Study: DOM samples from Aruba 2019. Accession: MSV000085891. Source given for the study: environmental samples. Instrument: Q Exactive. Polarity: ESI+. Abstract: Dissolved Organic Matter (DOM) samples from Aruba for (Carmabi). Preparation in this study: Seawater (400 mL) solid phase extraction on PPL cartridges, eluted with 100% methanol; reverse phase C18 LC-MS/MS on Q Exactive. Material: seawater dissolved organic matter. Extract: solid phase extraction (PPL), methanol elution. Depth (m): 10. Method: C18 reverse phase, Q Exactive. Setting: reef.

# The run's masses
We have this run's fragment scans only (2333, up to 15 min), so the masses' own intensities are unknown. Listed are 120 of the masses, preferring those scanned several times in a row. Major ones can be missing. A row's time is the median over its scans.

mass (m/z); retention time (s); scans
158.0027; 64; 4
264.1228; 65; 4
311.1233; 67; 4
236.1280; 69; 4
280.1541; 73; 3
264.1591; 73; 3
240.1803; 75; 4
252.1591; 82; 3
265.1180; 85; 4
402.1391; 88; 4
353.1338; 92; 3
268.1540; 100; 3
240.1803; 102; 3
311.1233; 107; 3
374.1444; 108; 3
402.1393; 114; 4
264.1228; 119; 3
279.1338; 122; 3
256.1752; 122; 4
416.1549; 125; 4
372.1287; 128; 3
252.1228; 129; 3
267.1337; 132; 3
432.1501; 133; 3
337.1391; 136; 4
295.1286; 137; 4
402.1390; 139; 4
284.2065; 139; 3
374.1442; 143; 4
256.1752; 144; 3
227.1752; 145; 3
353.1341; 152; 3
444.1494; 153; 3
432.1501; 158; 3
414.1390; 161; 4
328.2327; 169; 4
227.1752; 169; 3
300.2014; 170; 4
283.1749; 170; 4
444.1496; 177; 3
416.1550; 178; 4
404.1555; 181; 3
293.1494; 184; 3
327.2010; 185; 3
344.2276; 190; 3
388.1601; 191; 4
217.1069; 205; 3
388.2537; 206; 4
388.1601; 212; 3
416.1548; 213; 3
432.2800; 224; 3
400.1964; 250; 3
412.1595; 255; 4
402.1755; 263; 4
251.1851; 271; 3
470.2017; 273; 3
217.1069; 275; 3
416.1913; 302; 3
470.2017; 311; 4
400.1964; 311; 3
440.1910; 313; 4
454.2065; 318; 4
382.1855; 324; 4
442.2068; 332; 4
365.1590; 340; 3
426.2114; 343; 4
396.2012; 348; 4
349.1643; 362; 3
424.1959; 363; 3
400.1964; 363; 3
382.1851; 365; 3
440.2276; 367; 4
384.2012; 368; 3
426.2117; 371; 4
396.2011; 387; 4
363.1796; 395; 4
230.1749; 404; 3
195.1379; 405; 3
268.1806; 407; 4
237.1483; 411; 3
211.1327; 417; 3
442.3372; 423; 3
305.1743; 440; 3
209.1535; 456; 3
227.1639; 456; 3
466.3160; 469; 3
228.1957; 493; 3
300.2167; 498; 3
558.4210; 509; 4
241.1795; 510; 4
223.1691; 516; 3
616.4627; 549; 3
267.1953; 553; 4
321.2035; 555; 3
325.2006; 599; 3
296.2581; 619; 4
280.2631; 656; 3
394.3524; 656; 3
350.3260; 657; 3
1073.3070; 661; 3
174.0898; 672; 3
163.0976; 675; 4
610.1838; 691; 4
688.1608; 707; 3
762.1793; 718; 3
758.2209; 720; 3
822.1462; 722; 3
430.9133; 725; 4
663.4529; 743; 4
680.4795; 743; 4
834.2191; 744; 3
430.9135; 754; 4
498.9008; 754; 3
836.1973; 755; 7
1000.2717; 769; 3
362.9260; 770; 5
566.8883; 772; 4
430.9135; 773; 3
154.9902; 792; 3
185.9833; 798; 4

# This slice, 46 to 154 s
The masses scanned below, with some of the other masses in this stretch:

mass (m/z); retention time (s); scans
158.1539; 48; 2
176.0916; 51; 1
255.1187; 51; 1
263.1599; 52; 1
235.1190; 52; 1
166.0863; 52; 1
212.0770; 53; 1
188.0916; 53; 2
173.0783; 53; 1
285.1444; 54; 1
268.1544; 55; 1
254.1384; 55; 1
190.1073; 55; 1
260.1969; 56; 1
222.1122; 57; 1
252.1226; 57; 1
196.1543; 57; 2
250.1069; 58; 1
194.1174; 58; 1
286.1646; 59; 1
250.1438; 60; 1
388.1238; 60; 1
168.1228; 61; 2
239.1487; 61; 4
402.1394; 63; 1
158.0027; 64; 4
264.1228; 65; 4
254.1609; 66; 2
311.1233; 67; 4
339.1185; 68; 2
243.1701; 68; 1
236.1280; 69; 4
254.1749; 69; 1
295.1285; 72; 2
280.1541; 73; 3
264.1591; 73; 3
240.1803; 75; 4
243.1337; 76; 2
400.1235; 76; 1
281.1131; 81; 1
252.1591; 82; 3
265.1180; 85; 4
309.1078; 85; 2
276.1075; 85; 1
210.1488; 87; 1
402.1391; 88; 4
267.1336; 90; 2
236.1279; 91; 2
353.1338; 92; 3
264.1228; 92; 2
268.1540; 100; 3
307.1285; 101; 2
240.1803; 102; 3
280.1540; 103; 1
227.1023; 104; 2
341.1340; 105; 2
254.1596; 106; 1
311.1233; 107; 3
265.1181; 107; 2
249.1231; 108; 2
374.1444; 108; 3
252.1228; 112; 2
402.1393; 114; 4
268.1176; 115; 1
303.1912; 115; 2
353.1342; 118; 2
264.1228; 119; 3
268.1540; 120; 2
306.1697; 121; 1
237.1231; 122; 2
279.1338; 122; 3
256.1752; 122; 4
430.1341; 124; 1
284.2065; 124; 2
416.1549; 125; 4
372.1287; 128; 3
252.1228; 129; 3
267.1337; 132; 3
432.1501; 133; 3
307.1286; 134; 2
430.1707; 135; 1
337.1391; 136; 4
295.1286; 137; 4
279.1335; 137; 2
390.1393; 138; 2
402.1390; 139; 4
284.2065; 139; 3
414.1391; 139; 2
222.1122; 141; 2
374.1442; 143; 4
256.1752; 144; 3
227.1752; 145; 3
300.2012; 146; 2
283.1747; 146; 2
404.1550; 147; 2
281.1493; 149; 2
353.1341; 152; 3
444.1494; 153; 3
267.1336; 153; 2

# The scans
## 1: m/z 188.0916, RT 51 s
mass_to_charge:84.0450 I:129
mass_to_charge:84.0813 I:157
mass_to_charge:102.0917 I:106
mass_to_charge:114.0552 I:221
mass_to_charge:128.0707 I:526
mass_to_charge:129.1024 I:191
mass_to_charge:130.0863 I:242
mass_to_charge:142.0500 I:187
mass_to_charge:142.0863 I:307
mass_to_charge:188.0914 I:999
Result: Likely formula C8H13NO4 ([M+H]+, ion C8H14NO4+). (p = 0.76).
Annotated peaks:
  84.0450 = C4H6NO+
  84.0813 = C5H10N+
  102.0917 = C5H12NO+
  114.0552 = C5H8NO2+
  128.0707 = C6H10NO2+
  130.0863 = C6H12NO2+
  142.0500 = C6H8NO3+
  142.0863 = C7H12NO2+
  188.0914 = C8H14NO4+ precursor

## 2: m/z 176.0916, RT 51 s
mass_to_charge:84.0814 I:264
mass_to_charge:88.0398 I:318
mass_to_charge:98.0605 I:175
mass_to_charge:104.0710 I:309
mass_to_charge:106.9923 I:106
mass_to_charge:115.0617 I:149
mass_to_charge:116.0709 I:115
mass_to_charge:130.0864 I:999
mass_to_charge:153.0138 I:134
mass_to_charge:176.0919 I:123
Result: Likely formula C7H13NO4 ([M+H]+, ion C7H14NO4+). (p = 0.95).
Annotated peaks:
  84.0814 = C5H10N+
  88.0398 = C3H6NO2+
  98.0605 = C5H8NO+
  104.0710 = C4H10NO2+
  116.0709 = C5H10NO2+
  130.0864 = C6H12NO2+
  176.0919 = C7H14NO4+ precursor

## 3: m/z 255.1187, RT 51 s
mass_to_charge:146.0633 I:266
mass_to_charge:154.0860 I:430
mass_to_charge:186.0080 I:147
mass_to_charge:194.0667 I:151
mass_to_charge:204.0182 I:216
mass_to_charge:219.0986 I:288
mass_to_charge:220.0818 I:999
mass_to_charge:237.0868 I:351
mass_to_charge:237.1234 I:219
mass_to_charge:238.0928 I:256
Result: Losses from the precursor: NH3 to 238.0928, H2O + NH3 to 220.0818, 2 H2O to 219.0986.

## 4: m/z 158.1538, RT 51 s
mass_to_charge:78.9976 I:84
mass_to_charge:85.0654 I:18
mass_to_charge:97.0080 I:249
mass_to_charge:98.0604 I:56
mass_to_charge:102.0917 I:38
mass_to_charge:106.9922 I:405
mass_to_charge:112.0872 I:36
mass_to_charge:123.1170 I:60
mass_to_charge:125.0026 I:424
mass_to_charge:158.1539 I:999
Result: Tentative composition C9H20NO+. A better scan would help confirm this. Much of the strong signal is not assigned to this ion.

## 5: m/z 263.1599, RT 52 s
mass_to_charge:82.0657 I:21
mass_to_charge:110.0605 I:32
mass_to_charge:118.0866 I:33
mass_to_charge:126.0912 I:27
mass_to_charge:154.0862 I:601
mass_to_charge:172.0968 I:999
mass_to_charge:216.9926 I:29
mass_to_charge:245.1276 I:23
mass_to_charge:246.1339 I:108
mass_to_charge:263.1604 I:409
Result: Likely formula C11H22N2O5 ([M+H]+, ion C11H23N2O5+). (p = 0.87).
Annotated peaks:
  154.0862 = C8H12NO2+
  172.0968 = C8H14NO3+
  246.1339 = C11H20NO5+
  263.1604 = C11H23N2O5+ precursor

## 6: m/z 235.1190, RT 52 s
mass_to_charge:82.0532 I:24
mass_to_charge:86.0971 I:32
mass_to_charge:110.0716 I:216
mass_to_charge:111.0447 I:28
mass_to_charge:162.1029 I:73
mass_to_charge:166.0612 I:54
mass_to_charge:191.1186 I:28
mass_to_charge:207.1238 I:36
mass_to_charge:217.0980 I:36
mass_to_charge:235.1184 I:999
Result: Tentatively Cyclo(his-pro), O=C1C(Cc2cnc[nH]2)N=C(O)C2CCCN12 (C11H14N4O2, [M+H]+). (p = 0.61).
Possible structures for C11H14N4O2 [M+H]+ (probability):
  Cyclo(his-pro), O=C1C(Cc2cnc[nH]2)N=C(O)C2CCCN12 (61%)
  other (39%)
Annotated peaks:
  86.0971 = C5H12N+
  110.0716 = C5H8N3+
  111.0447 = C6H7O2+
  162.1029 = C9H12N3+
  166.0612 = C7H8N3O2+
  207.1238 = C10H15N4O+
  235.1184 = C11H15N4O2+ precursor

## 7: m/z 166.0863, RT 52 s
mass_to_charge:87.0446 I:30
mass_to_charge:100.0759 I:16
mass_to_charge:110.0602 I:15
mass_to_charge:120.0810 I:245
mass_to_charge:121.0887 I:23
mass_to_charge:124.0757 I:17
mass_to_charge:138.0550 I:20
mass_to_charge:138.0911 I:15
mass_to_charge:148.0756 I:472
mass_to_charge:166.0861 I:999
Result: Likely formula C9H11NO2 ([M+H]+, ion C9H12NO2+). (p = 0.87).
Annotated peaks:
  87.0446 = C4H7O2+
  120.0810 = C8H10N+
  138.0550 = C7H8NO2+
  148.0756 = C9H10NO+
  166.0861 = C9H12NO2+ precursor

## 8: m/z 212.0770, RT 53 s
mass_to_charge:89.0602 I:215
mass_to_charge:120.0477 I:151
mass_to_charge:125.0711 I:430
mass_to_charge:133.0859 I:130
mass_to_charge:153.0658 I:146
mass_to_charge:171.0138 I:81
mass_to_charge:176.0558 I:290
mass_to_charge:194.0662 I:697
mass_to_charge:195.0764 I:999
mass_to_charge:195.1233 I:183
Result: Tentative composition C6H14NO7+.

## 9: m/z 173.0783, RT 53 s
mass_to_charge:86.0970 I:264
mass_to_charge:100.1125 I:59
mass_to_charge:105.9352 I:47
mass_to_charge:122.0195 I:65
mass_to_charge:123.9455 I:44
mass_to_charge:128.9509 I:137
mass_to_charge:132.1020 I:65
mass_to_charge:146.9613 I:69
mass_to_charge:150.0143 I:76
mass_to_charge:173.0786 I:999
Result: Unassigned.

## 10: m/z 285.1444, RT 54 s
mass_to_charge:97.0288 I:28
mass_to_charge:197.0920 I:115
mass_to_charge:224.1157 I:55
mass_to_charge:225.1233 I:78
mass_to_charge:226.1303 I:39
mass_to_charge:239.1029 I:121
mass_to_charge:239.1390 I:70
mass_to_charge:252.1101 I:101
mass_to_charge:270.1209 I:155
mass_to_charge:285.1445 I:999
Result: [M+H]+ of C13H20N2O5, probably Palythene, CC=CNC1=C(OC)C(=NCC(=O)O)CC(O)(CO)C1. (p = 0.74). Class: Carboxylic acids and derivatives.
Possible structures for C13H20N2O5 [M+H]+ (probability):
  Palythene, CC=CNC1=C(OC)C(=NCC(=O)O)CC(O)(CO)C1 (74%)
  other (26%)
Annotated peaks:
  97.0288 = C5H5O2+
  197.0920 = C9H13N2O3+
  224.1157 = C11H16N2O3+•
  225.1233 = C11H17N2O3+ from *N=C1CC(O)(CO)CC(NC=CC)=C1OC
  239.1029 = C11H15N2O4+
  239.1390 = C12H19N2O3+
  252.1101 = C12H16N2O4+•
  270.1209 = C12H18N2O5+•
  285.1445 = C13H21N2O5+ precursor

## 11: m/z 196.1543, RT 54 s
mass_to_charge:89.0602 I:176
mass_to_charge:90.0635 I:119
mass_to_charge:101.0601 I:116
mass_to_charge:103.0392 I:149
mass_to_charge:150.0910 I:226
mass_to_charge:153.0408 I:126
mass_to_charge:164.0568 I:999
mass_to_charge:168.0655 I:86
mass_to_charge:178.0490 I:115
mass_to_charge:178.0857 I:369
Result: Tentative composition C8H22NO4+. This spectrum alone may not be enough to confirm it.

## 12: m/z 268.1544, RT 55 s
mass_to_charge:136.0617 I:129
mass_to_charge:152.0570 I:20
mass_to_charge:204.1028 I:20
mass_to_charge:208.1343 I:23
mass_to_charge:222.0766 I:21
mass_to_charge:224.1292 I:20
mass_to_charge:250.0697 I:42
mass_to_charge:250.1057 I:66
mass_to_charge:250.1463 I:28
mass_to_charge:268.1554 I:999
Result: Composition C14H22NO4+; not identified further. A better scan would help confirm this.

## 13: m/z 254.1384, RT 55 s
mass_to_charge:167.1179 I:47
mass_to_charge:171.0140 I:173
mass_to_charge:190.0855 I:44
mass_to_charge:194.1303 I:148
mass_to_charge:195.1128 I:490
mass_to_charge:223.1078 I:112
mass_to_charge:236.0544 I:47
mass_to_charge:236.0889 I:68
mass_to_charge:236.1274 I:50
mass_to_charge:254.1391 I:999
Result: Composition C13H20NO4+; not identified further. This ion alone may not settle the call.

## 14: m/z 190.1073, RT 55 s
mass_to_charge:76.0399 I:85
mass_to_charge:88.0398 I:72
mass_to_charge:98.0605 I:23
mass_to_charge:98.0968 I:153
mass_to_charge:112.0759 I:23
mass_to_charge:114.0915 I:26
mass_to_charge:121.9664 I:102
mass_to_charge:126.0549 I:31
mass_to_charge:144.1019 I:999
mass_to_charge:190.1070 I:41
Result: Composition C8H16NO4+; not identified further. (p = 1.00).
Annotated peaks:
  76.0399 = C2H6NO2+
  88.0398 = C3H6NO2+
  98.0968 = C6H12N+
  144.1019 = C7H14NO2+
  190.1070 = C8H16NO4+ precursor

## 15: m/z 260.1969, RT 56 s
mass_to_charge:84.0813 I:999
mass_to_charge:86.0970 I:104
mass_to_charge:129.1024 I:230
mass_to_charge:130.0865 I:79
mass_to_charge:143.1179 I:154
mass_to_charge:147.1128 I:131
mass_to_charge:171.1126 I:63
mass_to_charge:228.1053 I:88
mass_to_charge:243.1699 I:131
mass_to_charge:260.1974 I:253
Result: [M+H]+ of C12H25N3O3. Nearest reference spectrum H-Lys-Leu-OH, CC(C)CC(NC(=O)C(N)CCCCN)C(=O)O; the fit is partial, so an isomer is as likely. The isomer Lysyl-Isoleucine (CCC(C)C(NC(=O)C(N)CCCCN)C(=O)O) fits about as well.
Annotated peaks:
  84.0813 = C5H10N+
  86.0970 = C5H12N+
  129.1024 = C6H13N2O+
  130.0865 = C6H12NO2+
  147.1128 = C6H15N2O2+
  243.1699 = C12H23N2O3+
  260.1974 = C12H26N3O3+ precursor

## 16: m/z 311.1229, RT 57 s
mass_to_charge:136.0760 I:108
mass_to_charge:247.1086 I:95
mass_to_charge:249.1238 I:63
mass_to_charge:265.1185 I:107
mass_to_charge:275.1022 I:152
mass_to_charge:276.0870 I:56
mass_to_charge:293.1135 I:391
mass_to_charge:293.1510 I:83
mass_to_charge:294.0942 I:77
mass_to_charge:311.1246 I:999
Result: Likely formula C14H18N2O6 ([M+H]+, ion C14H19N2O6+). (p = 0.83).
Annotated peaks:
  136.0760 = C8H10NO+
  247.1086 = C13H15N2O3+
  249.1238 = C13H17N2O3+
  265.1185 = C13H17N2O4+
  275.1022 = C14H15N2O4+
  276.0870 = C14H14NO5+
  293.1135 = C14H17N2O5+
  311.1246 = C14H19N2O6+ precursor

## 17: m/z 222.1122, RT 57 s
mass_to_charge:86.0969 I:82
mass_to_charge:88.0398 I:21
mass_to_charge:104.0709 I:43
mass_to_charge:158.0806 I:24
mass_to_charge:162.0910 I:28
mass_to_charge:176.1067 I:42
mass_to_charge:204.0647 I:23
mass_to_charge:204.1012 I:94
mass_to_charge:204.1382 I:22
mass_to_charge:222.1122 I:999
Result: Likely formula C12H15NO3 ([M+H]+, ion C12H16NO3+). (p = 0.82).
Annotated peaks:
  86.0969 = C5H12N+
  88.0398 = C3H6NO2+
  104.0709 = C4H10NO2+
  158.0806 = C7H12NO3+
  162.0910 = C10H12NO+
  176.1067 = C11H14NO+
  222.1122 = C12H16NO3+ precursor

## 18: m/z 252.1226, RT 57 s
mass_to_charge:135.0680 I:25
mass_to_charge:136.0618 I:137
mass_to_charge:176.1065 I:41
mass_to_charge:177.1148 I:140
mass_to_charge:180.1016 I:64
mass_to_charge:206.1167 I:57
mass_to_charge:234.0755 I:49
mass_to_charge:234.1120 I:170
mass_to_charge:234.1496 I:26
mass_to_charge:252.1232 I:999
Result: Composition C13H18NO4+; not identified further. (p = 1.00).
Annotated peaks:
  135.0680 = C8H9NO+•
  176.1065 = C11H14NO+
  177.1148 = C11H15NO+•
  180.1016 = C10H14NO2+
  234.1120 = C13H16NO3+
  252.1232 = C13H18NO4+ precursor

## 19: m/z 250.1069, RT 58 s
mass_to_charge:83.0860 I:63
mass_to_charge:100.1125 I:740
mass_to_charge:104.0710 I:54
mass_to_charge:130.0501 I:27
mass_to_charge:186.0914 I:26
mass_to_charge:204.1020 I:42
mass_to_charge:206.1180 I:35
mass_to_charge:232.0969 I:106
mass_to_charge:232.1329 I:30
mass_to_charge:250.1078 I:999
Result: Composition C13H16NO4+; not identified further.

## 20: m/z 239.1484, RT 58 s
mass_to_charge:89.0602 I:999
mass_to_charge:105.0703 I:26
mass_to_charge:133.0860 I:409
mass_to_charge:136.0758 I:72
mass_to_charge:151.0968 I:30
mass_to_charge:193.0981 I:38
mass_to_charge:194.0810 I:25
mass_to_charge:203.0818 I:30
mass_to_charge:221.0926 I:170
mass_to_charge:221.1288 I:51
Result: Ranked ion formulas (unconfirmed): C10H23O6+, score 0.74. Top candidate: [M+H]+ of C10H22O6. Assuming C10H23O6+: peaks explained: 133.0860 C6H13O3+, 89.0602 C4H9O2+. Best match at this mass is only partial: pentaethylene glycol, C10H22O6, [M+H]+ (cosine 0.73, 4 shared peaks).

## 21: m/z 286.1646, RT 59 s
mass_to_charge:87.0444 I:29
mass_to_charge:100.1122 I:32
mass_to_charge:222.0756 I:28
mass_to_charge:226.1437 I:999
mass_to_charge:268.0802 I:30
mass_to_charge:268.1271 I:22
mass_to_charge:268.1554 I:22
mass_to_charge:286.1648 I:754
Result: Composition C14H24NO5+; not identified further. (p = 0.99).
Annotated peaks:
  226.1437 = C12H20NO3+
  286.1648 = C14H24NO5+ precursor

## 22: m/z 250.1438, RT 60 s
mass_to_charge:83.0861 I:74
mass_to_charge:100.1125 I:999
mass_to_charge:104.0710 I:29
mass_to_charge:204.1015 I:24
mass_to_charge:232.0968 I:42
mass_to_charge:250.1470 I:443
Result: Composition C14H20NO3+; not identified further. (p = 0.99).
Annotated peaks:
  83.0861 = C6H11+
  100.1125 = C6H14N+
  250.1470 = C14H20NO3+ precursor

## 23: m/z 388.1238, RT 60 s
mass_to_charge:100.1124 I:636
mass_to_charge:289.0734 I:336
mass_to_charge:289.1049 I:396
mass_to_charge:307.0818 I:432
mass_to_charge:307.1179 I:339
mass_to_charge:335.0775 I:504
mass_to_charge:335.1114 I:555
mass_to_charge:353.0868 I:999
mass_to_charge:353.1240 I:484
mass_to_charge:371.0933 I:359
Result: Composition C16H22NO10+; not identified further. (p = 0.97).
Annotated peaks:
  307.0818 = C15H15O7+
  335.0775 = C16H15O8+
  353.0868 = C16H17O9+

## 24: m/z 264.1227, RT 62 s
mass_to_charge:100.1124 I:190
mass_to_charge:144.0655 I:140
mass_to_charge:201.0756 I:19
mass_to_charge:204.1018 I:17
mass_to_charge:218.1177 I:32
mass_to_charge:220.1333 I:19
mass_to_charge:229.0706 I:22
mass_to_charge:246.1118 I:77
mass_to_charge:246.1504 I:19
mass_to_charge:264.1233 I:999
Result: Composition C14H18NO4+; not identified further. (p = 0.99).
Annotated peaks:
  100.1124 = C6H14N+
  144.0655 = C6H10NO3+
  204.1018 = C12H14NO2+
  218.1177 = C13H16NO2+
  220.1333 = C13H18NO2+
  264.1233 = C14H18NO4+ precursor

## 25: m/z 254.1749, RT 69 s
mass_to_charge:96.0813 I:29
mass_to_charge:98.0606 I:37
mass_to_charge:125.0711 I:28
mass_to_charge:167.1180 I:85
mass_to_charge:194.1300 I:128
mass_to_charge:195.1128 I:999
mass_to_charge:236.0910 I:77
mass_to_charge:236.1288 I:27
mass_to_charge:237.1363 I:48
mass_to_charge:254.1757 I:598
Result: Tentative composition C14H24NO3+. This spectrum alone may not be enough to confirm it.

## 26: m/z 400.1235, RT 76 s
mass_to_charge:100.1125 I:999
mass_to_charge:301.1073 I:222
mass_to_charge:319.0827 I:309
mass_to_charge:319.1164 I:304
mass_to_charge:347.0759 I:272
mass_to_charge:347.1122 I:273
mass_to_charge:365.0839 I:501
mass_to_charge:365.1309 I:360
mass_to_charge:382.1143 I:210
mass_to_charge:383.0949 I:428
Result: Tentative composition C17H22NO10+. (p = 0.85).
Annotated peaks:
  319.0827 = C16H15O7+
  347.0759 = C17H15O8+
  382.1143 = C17H20NO9+

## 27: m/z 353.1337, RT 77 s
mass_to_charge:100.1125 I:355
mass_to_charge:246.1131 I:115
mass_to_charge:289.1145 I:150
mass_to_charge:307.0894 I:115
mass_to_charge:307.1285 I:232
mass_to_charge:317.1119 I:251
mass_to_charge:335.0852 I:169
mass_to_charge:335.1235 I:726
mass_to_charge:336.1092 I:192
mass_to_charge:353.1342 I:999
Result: Tentative composition C16H21N2O7+. A better scan would help confirm this. (p = 0.74).
Annotated peaks:
  100.1125 = C6H14N+
  246.1131 = C14H16NO3+
  307.1285 = C15H19N2O5+
  335.1235 = C16H19N2O6+
  336.1092 = C16H18NO7+
  353.1342 = C16H21N2O7+ precursor

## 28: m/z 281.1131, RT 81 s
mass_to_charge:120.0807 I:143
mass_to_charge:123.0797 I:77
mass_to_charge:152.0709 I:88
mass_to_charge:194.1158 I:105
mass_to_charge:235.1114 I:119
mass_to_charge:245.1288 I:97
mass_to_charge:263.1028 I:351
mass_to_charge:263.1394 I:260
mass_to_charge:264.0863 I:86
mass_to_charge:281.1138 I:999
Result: Likely formula C13H16N2O5 ([M+H]+, ion C13H17N2O5+). (p = 0.83).
Annotated peaks:
  120.0807 = C8H10N+
  152.0709 = C8H10NO2+
  263.1028 = C13H15N2O4+
  264.0863 = C13H14NO5+
  281.1138 = C13H17N2O5+ precursor

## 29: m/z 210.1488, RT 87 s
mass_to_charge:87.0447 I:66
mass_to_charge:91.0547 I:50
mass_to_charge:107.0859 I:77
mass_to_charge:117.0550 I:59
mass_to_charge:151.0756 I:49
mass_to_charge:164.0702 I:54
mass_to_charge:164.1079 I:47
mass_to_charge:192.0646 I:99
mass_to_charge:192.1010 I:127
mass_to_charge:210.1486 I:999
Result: Likely formula C12H19NO2 ([M+H]+, ion C12H20NO2+).

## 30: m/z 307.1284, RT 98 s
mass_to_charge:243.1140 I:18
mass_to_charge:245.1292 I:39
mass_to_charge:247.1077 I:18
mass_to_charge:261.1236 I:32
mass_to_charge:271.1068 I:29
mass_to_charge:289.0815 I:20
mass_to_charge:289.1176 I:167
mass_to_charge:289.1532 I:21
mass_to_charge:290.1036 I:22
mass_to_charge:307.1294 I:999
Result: Composition C15H19N2O5+; not identified further.

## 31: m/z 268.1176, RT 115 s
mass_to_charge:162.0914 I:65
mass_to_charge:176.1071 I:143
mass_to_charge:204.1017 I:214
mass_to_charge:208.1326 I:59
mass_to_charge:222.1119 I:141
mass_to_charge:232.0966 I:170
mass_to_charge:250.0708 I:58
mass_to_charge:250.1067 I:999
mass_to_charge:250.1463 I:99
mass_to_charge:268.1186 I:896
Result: Likely formula C13H17NO5 ([M+H]+, ion C13H18NO5+).

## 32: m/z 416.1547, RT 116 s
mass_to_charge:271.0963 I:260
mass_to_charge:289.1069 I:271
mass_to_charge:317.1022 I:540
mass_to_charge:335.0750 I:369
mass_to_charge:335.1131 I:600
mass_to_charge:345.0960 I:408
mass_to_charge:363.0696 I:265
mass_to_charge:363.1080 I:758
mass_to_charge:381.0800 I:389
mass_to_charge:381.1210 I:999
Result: Likely formula C18H22O10 ([M+NH4]+, ion C18H26NO10+). (p = 0.99).
Annotated peaks:
  271.0963 = C16H15O4+
  289.1069 = C16H17O5+
  317.1022 = C17H17O6+
  335.1131 = C17H19O7+
  363.1080 = C18H19O8+

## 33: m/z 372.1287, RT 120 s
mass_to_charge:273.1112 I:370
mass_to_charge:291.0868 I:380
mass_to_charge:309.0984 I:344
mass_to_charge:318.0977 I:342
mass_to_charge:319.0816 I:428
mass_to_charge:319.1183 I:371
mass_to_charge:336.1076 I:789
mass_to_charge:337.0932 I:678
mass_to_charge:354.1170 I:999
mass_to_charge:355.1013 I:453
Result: Composition C16H22NO9+; not identified further. (p = 1.00).
Annotated peaks:
  291.0868 = C15H15O6+
  309.0984 = C15H17O7+
  318.0977 = C16H16NO6+
  319.0816 = C16H15O7+
  336.1076 = C16H18NO7+
  337.0932 = C16H17O8+

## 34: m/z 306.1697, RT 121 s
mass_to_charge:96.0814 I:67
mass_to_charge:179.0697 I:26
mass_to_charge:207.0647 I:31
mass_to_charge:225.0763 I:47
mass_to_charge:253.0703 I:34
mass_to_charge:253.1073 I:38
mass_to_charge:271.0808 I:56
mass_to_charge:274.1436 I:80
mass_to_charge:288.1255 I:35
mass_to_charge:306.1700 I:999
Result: Tentative composition C17H24NO4+. This spectrum alone may not be enough to confirm it. (p = 0.82).
Annotated peaks:
  96.0814 = C6H10N+
  179.0697 = C10H11O3+
  207.0647 = C11H11O4+
  274.1436 = C16H20NO3+
  306.1700 = C17H24NO4+ precursor

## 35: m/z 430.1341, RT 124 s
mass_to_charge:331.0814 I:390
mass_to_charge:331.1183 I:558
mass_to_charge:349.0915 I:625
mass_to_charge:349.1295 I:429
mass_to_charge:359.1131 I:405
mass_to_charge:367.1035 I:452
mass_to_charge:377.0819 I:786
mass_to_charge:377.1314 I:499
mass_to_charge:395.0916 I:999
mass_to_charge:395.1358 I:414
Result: Composition C18H24NO11+; not identified further. (p = 0.98).
Annotated peaks:
  331.0814 = C17H15O7+
  349.0915 = C17H17O8+
  367.1035 = C17H19O9+
  377.1314 = C15H23NO10+•

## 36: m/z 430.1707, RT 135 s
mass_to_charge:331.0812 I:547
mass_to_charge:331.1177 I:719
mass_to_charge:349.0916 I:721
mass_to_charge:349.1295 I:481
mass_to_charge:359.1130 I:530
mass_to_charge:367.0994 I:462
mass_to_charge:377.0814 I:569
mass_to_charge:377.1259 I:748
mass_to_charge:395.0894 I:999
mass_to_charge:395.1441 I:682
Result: Likely formula C19H24O10 ([M+NH4]+, ion C19H28NO10+). (p = 0.94).
Annotated peaks:
  331.0812 = C17H15O7+
  331.1177 = C18H19O6+
  349.0916 = C17H17O8+
  349.1295 = C18H21O7+
  359.1130 = C19H19O7+

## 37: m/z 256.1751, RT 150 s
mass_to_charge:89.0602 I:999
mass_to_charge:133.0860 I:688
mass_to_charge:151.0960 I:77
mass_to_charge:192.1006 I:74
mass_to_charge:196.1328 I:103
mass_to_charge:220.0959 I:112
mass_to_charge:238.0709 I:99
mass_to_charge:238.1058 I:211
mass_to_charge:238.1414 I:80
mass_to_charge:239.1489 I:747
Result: [M+NH4]+ of C10H22O6, probably pentaethylene glycol, OCCOCCOCCOCCOCCO. (p = 0.86). Class: Organooxygen compounds.
Possible structures for C10H22O6 [M+NH4]+ (probability):
  pentaethylene glycol, OCCOCCOCCOCCOCCO (86%)
  other (14%)
Annotated peaks:
  89.0602 = C4H9O2+ from *CCOCCO
  133.0860 = C6H13O3+ from *CCOCCOCCO
  151.0960 = C6H15O4+ from *OCCOCCOCCO
  239.1489 = C10H23O6+

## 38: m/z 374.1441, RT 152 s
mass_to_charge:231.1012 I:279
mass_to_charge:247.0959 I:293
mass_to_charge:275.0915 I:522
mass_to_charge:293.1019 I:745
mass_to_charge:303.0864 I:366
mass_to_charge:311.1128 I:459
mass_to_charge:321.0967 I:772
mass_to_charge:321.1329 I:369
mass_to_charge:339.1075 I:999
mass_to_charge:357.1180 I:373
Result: Likely formula C16H20O9 ([M+NH4]+, ion C16H24NO9+). (p = 0.98).
Annotated peaks:
  231.1012 = C14H15O3+
  275.0915 = C15H15O5+
  293.1019 = C15H17O6+
  303.0864 = C16H15O6+
  311.1128 = C15H19O7+
  321.0967 = C16H17O7+
  339.1075 = C16H19O8+
  357.1180 = C16H21O9+

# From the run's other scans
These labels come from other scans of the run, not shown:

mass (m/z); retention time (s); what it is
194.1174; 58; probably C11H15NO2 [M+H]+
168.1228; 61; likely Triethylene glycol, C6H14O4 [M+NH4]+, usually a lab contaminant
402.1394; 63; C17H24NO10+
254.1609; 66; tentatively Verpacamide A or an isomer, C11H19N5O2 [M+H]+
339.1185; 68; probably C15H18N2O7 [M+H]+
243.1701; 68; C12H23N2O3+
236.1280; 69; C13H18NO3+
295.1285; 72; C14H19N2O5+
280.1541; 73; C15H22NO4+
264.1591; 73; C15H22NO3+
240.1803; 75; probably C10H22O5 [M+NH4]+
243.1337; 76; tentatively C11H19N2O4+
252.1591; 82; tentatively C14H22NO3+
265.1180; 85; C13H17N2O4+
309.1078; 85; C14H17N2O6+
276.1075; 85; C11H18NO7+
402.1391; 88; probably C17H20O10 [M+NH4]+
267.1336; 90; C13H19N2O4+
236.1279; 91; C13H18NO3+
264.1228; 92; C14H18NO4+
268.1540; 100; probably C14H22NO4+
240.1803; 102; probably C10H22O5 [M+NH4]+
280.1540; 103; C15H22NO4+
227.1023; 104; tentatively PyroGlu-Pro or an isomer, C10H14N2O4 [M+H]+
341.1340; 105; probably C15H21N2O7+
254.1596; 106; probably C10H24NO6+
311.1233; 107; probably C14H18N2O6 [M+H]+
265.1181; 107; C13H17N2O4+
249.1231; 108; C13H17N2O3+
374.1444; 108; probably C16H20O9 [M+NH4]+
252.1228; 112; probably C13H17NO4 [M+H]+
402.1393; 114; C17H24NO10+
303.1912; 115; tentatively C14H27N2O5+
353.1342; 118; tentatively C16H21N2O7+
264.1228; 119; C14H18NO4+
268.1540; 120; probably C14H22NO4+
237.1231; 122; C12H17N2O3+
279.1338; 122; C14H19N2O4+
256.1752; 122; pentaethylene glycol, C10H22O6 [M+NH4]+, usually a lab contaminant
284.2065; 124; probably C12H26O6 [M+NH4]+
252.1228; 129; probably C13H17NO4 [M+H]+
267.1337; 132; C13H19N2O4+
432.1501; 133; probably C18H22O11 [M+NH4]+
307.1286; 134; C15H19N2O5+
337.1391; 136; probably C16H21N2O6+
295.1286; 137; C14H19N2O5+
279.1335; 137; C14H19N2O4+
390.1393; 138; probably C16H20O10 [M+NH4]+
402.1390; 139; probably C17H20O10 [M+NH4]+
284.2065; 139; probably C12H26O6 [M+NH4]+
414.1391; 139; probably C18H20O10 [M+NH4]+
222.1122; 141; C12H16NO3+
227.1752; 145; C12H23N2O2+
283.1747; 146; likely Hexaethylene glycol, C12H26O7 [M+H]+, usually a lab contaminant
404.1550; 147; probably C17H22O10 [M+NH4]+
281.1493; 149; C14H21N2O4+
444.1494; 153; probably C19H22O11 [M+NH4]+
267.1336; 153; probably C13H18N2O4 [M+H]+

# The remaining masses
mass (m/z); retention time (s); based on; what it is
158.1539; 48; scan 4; tentatively C9H20NO+ (the spectrum may be mixed)
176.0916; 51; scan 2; probably C7H13NO4 [M+H]+
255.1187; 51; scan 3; unknown
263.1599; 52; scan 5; probably C11H22N2O5 [M+H]+
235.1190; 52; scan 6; tentatively Cyclo(his-pro), C11H14N4O2 [M+H]+
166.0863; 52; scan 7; probably C9H11NO2 [M+H]+
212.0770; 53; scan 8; tentatively C6H14NO7+
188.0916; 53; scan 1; probably C8H13NO4 [M+H]+
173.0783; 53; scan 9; unknown
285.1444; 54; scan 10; likely Palythene, C13H20N2O5 [M+H]+
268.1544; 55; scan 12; probably C14H22NO4+
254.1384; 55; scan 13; probably C13H20NO4+
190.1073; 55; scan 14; C8H16NO4+
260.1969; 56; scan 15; tentatively H-Lys-Leu-OH or an isomer, C12H25N3O3 [M+H]+
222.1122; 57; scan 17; probably C12H15NO3 [M+H]+
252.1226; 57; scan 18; C13H18NO4+
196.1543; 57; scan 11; tentatively C8H22NO4+
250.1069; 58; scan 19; probably C13H16NO4+
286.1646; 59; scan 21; C14H24NO5+
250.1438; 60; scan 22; C14H20NO3+
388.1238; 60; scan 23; C16H22NO10+
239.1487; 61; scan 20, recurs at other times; unknown (perhaps background, or a peak's tail)
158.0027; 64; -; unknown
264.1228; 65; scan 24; C14H18NO4+
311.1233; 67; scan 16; probably C14H18N2O6 [M+H]+
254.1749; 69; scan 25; tentatively C14H24NO3+
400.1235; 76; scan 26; tentatively C17H22NO10+
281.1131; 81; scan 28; probably C13H16N2O5 [M+H]+
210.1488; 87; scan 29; probably C12H19NO2 [M+H]+
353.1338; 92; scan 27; tentatively C16H21N2O7+
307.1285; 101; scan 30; probably C15H19N2O5+
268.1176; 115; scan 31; probably C13H17NO5 [M+H]+
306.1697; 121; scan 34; tentatively C17H24NO4+
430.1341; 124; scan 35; C18H24NO11+
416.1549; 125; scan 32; probably C18H22O10 [M+NH4]+
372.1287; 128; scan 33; C16H22NO9+
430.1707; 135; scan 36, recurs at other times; probably C19H24O10 [M+NH4]+ (perhaps background, or a peak's tail)
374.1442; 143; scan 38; probably C16H20O9 [M+NH4]+
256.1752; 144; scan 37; likely pentaethylene glycol, C10H22O6 [M+NH4]+, usually a lab contaminant
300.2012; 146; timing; probably [M+NH4]+ of the molecule that gives 283.1747 (likely Hexaethylene glycol), usually a lab contaminant
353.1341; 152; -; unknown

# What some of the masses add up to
- At 146 s, 2 masses probably come from one molecule, likely Hexaethylene glycol (C12H26O7), usually a lab contaminant: 283.1747 [M+H]+ and 300.2012 [M+NH4]+.